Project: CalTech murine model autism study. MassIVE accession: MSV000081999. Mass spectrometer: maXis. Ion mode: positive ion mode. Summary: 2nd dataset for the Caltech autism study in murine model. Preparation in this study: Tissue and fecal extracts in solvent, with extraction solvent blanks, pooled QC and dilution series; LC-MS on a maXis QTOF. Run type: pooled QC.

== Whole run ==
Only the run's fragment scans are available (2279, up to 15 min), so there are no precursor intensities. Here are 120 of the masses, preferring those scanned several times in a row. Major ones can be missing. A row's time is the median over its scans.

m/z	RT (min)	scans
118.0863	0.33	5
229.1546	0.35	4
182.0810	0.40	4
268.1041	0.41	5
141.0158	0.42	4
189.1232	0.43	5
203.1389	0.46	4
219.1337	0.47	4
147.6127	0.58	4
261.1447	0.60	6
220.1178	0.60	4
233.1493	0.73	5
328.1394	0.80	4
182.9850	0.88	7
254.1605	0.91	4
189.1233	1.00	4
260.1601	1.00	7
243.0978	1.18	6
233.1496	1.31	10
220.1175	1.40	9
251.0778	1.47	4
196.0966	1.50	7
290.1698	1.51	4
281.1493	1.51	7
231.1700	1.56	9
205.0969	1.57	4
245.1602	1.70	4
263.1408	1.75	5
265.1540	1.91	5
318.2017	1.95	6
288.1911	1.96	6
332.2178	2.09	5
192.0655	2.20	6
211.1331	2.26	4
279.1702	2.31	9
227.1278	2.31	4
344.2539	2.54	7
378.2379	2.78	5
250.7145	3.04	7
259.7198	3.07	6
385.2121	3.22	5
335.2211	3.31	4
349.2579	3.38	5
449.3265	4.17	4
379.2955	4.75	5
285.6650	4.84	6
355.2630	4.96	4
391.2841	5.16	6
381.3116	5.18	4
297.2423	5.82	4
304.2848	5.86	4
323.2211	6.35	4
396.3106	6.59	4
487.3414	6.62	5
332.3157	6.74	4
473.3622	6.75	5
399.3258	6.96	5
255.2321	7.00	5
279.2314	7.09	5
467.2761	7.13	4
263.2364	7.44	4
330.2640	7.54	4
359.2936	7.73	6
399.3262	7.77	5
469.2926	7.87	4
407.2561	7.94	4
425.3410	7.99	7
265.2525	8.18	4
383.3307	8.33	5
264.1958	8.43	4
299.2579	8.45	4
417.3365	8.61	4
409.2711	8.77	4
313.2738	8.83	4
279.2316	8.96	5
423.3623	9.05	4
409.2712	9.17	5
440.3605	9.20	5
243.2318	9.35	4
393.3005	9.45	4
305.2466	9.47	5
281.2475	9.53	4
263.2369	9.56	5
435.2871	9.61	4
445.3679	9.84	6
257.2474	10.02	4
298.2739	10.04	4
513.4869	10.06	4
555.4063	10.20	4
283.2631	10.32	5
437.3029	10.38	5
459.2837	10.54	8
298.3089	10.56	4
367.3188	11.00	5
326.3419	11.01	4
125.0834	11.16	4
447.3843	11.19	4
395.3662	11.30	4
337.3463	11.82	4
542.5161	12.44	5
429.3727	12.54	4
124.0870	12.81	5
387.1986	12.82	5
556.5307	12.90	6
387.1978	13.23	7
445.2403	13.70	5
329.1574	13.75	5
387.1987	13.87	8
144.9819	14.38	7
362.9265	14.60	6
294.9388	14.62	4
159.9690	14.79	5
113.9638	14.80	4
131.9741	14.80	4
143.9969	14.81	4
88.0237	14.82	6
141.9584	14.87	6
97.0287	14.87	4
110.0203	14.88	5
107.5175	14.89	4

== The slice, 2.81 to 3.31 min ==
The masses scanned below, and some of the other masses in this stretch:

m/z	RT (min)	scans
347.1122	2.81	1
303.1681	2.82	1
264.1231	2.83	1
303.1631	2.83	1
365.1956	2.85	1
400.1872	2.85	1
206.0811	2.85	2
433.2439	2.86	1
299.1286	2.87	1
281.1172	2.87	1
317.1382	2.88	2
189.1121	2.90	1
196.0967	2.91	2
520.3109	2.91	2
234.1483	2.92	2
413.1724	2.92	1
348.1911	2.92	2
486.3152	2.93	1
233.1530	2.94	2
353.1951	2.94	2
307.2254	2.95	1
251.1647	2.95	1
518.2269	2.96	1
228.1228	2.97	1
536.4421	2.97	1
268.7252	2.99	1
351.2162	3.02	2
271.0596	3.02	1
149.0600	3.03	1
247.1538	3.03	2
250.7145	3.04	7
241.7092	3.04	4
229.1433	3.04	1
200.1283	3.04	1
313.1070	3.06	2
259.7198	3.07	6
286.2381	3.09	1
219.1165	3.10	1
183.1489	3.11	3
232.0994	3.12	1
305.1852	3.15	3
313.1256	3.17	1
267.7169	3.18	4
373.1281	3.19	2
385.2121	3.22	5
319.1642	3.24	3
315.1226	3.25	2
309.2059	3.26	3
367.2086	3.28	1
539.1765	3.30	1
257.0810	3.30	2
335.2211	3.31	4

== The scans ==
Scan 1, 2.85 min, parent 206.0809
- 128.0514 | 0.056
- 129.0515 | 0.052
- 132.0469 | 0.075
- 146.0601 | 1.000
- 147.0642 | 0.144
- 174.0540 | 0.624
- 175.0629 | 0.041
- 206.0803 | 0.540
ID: Tentatively Methyl oxindole-3-acetate, COC(=O)CC1C(=O)Nc2ccccc21 (C11H11NO3, [M+H]+). Estimated probability 0.64. Likely class: Indoles and derivatives. A better scan would help confirm this.
Assigned peaks:
  146.0601 = C9H8NO+ (C2H4O2 lost)
  174.0540 = C10H8NO2+ (CH4O lost)
  206.0803 = C11H12NO3+ (precursor)
Possible structures for C11H11NO3 [M+H]+ (probability):
  Methyl oxindole-3-acetate, COC(=O)CC1C(=O)Nc2ccccc21: 64%
  2-(4-oxo-2,3-dihydro-1H-quinolin-2-yl)acetic acid, O=C(O)CC1CC(=O)c2ccccc2N1: 4%
  not listed: 32%

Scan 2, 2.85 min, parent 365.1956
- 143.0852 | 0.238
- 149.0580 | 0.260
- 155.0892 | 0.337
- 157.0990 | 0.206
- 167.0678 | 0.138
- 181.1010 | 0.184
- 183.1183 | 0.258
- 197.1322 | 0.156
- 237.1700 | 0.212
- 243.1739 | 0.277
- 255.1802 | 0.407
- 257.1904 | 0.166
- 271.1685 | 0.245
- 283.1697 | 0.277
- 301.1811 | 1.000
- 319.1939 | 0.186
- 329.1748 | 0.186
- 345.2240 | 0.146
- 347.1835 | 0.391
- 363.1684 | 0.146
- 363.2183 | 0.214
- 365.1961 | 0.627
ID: C20H29O6+; most likely C20H28O6 as [M+H]+. No structure assigned.

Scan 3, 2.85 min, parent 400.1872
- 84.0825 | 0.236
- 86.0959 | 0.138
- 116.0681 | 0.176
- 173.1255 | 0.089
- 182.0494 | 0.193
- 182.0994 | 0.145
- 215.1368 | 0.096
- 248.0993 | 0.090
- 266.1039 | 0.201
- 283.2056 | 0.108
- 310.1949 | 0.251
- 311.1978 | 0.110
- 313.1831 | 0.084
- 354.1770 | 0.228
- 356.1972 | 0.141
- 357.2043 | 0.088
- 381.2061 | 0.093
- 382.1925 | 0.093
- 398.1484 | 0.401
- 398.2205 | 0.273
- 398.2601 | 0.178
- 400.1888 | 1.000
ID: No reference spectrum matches. No formula scored well. Mass differences fit CO2 to 356.1972. Small ions: 86.0959 C5H12N+.

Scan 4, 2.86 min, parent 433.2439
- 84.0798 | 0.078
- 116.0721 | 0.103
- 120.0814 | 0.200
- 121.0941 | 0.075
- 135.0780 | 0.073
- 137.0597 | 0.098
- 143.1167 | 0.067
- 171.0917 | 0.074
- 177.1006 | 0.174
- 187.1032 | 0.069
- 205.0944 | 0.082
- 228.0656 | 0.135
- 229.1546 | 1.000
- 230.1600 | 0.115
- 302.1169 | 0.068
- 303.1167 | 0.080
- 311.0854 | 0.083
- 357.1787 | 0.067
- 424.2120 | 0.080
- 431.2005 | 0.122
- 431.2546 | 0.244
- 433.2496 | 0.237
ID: Ion formula probably C22H33N4O5+. Estimated probability 0.65.
Assigned peaks:
  84.0798 = C5H10N+
  120.0814 = C8H10N+
  137.0597 = C8H9O2+
  171.0917 = C11H11N2+
  228.0656 = C13H10NO3+
  229.1546 = C11H21N2O3+
  433.2496 = C22H33N4O5+ (precursor)

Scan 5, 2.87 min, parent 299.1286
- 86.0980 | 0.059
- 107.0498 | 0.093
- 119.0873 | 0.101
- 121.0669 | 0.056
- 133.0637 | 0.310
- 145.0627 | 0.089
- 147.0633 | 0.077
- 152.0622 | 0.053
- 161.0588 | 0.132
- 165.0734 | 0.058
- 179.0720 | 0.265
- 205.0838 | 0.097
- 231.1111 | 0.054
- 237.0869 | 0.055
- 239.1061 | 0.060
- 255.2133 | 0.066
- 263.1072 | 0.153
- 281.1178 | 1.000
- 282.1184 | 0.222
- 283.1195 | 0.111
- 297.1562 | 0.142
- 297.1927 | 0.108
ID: Ion formula probably C18H19O4+. This ion alone may not settle the call. Estimated probability 0.70.
Assigned peaks:
  107.0498 = C7H7O+
  161.0588 = C10H9O2+
  239.1061 = C16H15O2+ (C2H4O2 lost)
  263.1072 = C18H15O2+ (2 H2O lost)
  281.1178 = C18H17O3+ (H2O lost)

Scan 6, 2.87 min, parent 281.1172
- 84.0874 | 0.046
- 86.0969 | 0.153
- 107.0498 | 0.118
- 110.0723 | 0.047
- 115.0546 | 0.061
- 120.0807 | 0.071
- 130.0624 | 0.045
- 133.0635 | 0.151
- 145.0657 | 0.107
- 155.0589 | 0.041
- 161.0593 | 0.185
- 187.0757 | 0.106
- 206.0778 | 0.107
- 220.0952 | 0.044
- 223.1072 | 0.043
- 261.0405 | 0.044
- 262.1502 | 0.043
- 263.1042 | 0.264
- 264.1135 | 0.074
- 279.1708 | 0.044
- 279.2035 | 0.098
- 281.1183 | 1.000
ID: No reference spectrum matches. No formula scored well. Small ions: 120.0807 C8H10N+, 115.0546 C9H7+, 107.0498 C7H7O+, 86.0969 C5H12N+.

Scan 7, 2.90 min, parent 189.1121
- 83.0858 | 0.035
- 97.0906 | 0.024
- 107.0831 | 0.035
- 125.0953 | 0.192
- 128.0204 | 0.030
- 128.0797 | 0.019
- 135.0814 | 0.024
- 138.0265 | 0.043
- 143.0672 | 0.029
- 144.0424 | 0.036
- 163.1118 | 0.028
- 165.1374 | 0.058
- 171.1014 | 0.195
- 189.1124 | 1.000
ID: C9H17O4+; most likely C9H16O4 as [M+H]+. No structure assigned. Estimated probability 0.93.
Assigned peaks:
  83.0858 = C6H11+
  125.0953 = C8H13O+ (CH2O2 + H2O lost)
  135.0814 = C9H11O+ (3 H2O lost)
  171.1014 = C9H15O3+ (H2O lost)
  189.1124 = C9H17O4+ (precursor)

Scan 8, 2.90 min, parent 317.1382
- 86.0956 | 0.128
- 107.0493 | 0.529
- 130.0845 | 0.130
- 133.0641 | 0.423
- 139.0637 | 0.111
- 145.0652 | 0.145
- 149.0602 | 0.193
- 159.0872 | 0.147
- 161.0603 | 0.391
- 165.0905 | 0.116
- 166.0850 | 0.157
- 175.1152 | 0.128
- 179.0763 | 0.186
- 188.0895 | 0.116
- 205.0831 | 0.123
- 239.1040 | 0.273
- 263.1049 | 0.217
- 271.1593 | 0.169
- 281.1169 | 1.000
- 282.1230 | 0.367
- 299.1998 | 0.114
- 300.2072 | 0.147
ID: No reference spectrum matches. No formula scored well. Mass differences fit 2 H2O to 281.1169. Small ions: 107.0493 C7H7O+, 86.0956 C5H12N+.

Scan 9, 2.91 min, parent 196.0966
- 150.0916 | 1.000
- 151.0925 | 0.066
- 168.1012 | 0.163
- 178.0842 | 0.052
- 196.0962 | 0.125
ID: C10H14NO3+; most likely C10H13NO3 as [M+H]+. No structure assigned. A better scan would help confirm this. Estimated probability 0.82.
Assigned peaks:
  150.0916 = C9H12NO+ (CH2O2 lost)
  168.1012 = C9H14NO2+ (CO lost)
  196.0962 = C10H14NO3+ (precursor)
Possible structures for C10H13NO3 [M+H]+ (probability):
  alpha-Methyl-m-tyrosine, CC(N)(Cc1cccc(O)c1)C(=O)O: 12%
  not listed: 88%

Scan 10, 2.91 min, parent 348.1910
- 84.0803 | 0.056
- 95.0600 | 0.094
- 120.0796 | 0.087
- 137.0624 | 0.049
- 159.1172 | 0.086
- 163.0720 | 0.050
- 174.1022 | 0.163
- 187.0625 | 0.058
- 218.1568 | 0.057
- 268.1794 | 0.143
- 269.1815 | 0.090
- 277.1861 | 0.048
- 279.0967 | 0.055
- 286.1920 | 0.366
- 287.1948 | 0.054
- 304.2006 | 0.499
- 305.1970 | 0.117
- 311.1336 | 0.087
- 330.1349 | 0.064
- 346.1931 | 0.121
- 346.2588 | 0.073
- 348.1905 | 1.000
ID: C18H26N3O4+; most likely C18H25N3O4 as [M+H]+. No structure assigned. A better scan would help confirm this. Estimated probability 0.72.
Assigned peaks:
  84.0803 = C5H10N+
  95.0600 = C5H7N2+
  159.1172 = C12H15+
  163.0720 = C5H11N2O4+
  174.1022 = C10H12N3+
  187.0625 = C11H9NO2+•
  268.1794 = C14H24N2O3+•
  286.1920 = C17H24N3O+ (CH2O3 lost)
  304.2006 = C17H26N3O2+ (CO2 lost)
  348.1905 = C18H26N3O4+ (precursor)

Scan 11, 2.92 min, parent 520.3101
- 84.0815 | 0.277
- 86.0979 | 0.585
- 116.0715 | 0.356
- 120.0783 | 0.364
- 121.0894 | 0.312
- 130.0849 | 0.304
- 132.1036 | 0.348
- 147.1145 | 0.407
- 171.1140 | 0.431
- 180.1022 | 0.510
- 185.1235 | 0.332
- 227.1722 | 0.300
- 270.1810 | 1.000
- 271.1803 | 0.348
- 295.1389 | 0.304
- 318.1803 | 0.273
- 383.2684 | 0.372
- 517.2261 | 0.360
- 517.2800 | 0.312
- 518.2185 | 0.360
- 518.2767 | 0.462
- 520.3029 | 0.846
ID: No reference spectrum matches. No formula scored well. Small ions: 84.0815 C5H10N+.

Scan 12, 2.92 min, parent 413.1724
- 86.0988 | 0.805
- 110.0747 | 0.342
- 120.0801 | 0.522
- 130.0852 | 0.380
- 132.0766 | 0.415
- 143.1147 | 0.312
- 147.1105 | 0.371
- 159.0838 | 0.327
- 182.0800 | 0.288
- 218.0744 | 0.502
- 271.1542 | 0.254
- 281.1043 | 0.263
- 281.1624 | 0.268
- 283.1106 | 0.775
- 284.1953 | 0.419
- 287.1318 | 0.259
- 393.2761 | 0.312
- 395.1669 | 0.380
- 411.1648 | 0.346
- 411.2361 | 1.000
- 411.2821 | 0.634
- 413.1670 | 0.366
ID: Ion formula probably C19H29N2O6S+. A better scan would help confirm this.

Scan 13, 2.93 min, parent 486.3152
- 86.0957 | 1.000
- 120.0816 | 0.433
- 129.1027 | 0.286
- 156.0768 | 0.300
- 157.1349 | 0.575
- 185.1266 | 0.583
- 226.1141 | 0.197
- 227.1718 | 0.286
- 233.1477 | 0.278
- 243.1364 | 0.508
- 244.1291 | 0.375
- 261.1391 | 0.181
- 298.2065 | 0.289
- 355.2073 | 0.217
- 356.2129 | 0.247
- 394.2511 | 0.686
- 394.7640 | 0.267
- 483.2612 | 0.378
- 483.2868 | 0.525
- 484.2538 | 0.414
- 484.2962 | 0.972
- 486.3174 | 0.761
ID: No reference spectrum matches. No formula scored well. Small ions: 156.0768 C6H10N3O2+, 129.1027 C6H13N2O+, 86.0957 C5H12N+.

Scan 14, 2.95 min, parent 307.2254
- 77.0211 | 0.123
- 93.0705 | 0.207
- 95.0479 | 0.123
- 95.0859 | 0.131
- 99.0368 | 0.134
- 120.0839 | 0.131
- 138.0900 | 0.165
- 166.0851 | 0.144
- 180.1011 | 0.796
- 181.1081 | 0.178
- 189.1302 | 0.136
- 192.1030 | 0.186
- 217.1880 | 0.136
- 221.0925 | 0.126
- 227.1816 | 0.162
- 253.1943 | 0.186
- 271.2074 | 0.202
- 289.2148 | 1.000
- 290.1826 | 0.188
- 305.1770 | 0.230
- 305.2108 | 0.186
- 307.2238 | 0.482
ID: Ion formula probably C19H31O3+. Some main peaks are unassigned, so the spectrum may be mixed.

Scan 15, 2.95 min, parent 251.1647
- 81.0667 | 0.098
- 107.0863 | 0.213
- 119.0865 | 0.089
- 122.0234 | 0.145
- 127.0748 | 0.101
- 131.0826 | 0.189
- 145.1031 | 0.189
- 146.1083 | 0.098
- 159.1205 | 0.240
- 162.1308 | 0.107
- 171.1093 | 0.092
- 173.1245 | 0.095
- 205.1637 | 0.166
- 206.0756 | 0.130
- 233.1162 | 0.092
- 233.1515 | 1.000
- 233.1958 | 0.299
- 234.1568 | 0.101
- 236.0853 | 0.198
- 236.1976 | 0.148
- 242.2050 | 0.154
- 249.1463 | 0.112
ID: Composition C15H23O3+; not identified further. A better scan would help confirm this. Some main peaks are unassigned, so the spectrum may be mixed.

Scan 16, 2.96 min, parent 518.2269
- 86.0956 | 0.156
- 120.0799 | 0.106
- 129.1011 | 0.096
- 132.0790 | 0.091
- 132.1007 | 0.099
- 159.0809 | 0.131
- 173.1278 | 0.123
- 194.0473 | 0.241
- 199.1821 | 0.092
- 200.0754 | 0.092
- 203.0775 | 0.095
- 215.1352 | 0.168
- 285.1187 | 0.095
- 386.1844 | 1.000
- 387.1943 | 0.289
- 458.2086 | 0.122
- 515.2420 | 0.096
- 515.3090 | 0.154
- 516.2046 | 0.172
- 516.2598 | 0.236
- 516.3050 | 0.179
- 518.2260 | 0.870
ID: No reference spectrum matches. No formula scored well. Mass differences fit C5H8O4 to 386.1844.

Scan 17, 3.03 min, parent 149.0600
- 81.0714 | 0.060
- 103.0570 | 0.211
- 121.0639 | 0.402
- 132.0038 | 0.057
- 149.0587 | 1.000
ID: Ion formula probably C9H9O2+. Estimated probability 0.79.
Assigned peaks:
  121.0639 = C8H9O+ (CO lost)
  149.0587 = C9H9O2+ (precursor)

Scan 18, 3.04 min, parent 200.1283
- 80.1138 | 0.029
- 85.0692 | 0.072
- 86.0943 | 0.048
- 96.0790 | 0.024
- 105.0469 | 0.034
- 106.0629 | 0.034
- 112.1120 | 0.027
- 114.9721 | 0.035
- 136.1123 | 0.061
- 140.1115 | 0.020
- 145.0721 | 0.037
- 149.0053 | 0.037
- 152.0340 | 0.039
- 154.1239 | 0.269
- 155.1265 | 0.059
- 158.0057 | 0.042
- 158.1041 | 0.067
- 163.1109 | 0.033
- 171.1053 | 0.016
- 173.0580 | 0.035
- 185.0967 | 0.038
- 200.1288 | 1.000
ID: Ion formula probably C10H18NO3+.

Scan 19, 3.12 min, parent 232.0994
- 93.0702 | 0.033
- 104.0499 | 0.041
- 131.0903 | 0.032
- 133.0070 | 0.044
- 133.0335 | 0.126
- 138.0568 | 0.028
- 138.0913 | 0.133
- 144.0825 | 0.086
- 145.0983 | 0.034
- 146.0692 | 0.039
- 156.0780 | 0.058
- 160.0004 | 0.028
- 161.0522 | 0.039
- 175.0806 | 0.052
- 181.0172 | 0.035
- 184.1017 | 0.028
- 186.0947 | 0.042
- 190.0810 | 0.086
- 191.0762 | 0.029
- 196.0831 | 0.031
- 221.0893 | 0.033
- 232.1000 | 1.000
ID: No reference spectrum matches. No formula scored well. Mass differences fit CH2O2 to 186.0947. Small ions: 138.0913 C8H12NO+, 93.0702 C7H9+.

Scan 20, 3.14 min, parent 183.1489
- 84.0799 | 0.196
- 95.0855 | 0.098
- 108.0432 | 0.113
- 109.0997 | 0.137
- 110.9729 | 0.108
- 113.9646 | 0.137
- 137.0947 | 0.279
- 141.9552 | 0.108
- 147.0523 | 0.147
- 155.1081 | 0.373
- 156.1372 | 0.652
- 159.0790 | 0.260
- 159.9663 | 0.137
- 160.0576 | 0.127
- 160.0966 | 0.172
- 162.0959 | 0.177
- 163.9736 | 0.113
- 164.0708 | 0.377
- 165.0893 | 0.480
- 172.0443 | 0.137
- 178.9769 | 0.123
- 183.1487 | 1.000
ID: Composition C10H19N2O+; not identified further. A better scan would help confirm this. Some main peaks are unassigned, so the spectrum may be mixed.

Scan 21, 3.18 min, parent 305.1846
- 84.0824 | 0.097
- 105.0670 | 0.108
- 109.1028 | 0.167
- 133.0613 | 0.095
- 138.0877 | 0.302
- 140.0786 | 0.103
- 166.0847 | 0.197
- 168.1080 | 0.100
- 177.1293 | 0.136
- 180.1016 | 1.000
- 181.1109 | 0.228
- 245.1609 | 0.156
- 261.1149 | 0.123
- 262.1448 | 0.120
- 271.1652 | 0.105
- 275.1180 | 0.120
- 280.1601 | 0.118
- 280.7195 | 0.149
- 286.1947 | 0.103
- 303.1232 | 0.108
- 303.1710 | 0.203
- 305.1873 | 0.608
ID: Ion formula probably C17H25N2O3+. A better scan would help confirm this.

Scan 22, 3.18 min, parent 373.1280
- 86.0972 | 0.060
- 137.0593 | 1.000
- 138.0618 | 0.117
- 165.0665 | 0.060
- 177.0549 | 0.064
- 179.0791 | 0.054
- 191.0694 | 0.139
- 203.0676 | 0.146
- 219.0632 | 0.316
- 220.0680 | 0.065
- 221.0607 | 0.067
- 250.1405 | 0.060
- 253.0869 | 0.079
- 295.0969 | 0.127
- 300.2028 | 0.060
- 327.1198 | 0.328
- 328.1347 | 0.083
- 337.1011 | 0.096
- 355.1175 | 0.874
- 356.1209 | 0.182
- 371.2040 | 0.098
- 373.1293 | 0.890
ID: C20H21O7+; most likely C20H20O7 as [M+H]+. No structure assigned. A better scan would help confirm this. Estimated probability 0.76.
Assigned peaks:
  137.0593 = C8H9O2+
  177.0549 = C10H9O3+
  191.0694 = C11H11O3+
  221.0607 = C15H9O2+
  253.0869 = C16H13O3+
  295.0969 = C18H15O4+ (C2H6O3 lost)
  355.1175 = C20H19O6+ (H2O lost)
  373.1293 = C20H21O7+ (precursor)
Possible structures for C20H20O7 [M+H]+ (probability):
  COc1cc(O)cc(C2OC(=O)C3C(c4cc(O)cc(OC)c4)OCC23)c1: 15%
  COc1cc(C2OC(=O)C3C(c4ccc(O)c(OC)c4)OCC23)ccc1O: 10%
  not listed: 75%

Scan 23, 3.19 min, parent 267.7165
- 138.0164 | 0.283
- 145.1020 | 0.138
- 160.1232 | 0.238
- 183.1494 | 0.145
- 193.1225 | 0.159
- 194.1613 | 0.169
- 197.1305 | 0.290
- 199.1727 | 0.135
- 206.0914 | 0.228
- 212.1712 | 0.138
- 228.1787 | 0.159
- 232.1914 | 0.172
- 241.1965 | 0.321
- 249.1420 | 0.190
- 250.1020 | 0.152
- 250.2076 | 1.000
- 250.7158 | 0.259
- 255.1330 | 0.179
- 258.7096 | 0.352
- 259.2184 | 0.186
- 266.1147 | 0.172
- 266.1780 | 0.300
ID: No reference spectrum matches. No formula scored well.

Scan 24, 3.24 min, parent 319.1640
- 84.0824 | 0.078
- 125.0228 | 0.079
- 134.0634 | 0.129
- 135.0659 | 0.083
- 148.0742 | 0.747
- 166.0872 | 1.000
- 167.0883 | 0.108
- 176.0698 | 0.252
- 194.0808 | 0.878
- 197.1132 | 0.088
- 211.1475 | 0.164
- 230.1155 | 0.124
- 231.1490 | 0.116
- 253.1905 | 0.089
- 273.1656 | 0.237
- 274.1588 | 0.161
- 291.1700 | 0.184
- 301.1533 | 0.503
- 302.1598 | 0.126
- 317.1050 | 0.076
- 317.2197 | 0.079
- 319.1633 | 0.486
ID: C17H23N2O4+; most likely C17H22N2O4 as [M+H]+. No structure assigned. A better scan would help confirm this. Estimated probability 0.77.
Assigned peaks:
  125.0228 = C6H5O3+
  135.0659 = C5H11O4+
  166.0872 = C9H12NO2+
  176.0698 = C10H10NO2+
  194.0808 = C10H12NO3+
  211.1475 = C16H19+
  231.1490 = C14H19N2O+ (C3H4O3 lost)
  291.1700 = C16H23N2O3+ (CO lost)
  301.1533 = C17H21N2O3+ (H2O lost)
  319.1633 = C17H23N2O4+ (precursor)
Possible structures for C17H22N2O4 [M+H]+ (probability):
  CCc1c(Cc2[nH]c(C(=O)O)c(C)c2CC)[nH]c(C(=O)O)c1C: 10%
  not listed: 90%

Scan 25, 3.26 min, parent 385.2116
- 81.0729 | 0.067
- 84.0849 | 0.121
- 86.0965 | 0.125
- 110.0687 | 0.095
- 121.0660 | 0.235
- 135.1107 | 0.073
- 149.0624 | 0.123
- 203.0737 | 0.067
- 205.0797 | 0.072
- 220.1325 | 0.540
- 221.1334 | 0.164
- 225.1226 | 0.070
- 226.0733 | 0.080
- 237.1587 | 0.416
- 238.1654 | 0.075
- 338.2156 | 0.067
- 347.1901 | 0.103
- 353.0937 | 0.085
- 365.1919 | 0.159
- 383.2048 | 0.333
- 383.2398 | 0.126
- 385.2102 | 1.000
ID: Ion formula probably C22H29N2O4+.

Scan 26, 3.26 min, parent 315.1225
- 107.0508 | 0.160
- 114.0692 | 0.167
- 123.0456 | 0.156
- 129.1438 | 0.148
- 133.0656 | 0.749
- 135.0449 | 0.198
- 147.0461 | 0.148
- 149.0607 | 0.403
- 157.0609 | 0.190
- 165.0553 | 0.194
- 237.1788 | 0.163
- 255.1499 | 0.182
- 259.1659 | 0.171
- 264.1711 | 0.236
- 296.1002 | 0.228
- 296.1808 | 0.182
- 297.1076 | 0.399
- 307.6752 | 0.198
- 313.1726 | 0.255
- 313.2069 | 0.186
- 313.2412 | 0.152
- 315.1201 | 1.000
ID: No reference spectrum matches. No formula scored well. Small ions: 157.0609 C6H9N2O3+.

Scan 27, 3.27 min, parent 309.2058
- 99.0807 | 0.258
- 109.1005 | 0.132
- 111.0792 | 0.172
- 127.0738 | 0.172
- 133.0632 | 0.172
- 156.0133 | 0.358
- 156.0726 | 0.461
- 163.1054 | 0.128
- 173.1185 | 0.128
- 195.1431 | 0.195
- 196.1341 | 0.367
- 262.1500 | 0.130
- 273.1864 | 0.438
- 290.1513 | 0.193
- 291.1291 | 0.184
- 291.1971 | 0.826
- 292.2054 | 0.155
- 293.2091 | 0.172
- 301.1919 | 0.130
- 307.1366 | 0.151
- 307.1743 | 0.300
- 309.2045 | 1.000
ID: Ion formula probably C18H29O4+. Some main peaks are unassigned, so the spectrum may be mixed.

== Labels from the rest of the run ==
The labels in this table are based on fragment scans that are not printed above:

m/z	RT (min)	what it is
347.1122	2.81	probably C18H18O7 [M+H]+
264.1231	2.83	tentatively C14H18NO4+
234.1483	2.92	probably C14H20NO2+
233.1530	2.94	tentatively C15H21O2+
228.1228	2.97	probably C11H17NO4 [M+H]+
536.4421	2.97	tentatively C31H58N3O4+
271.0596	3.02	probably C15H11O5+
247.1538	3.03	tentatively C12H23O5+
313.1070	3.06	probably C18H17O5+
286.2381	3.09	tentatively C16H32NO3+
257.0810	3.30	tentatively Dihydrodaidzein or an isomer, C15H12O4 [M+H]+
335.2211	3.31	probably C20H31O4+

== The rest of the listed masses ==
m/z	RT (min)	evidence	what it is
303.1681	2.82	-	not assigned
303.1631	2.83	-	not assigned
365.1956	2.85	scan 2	probably C20H28O6 [M+H]+
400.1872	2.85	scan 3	not assigned
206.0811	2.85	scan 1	tentatively Methyl oxindole-3-acetate, C11H11NO3 [M+H]+
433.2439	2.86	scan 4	tentatively C22H33N4O5+
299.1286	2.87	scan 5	tentatively C18H19O4+
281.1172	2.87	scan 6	not assigned
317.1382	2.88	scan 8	not assigned
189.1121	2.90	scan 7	probably C9H16O4 [M+H]+
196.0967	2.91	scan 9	probably C10H13NO3 [M+H]+
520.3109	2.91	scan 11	not assigned
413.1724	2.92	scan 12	tentatively C19H29N2O6S+
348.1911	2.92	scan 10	probably C18H25N3O4 [M+H]+
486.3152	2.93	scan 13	not assigned
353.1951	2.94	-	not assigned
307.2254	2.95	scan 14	tentatively C19H31O3+ (the spectrum may be mixed)
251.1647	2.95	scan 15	probably C15H23O3+ (the spectrum may be mixed)
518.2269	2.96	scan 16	not assigned
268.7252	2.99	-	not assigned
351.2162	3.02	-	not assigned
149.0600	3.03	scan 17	tentatively C9H9O2+
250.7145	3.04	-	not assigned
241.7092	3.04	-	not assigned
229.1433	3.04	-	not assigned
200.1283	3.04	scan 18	tentatively C10H18NO3+
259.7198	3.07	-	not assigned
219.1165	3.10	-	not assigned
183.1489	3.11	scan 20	probably C10H19N2O+ (the spectrum may be mixed)
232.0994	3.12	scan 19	not assigned
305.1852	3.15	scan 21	tentatively C17H25N2O3+
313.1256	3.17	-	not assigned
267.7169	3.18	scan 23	not assigned
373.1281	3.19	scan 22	probably C20H20O7 [M+H]+
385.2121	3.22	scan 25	tentatively C22H29N2O4+
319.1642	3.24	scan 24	probably C17H22N2O4 [M+H]+
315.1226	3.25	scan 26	not assigned
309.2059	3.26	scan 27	tentatively C18H29O4+ (the spectrum may be mixed)
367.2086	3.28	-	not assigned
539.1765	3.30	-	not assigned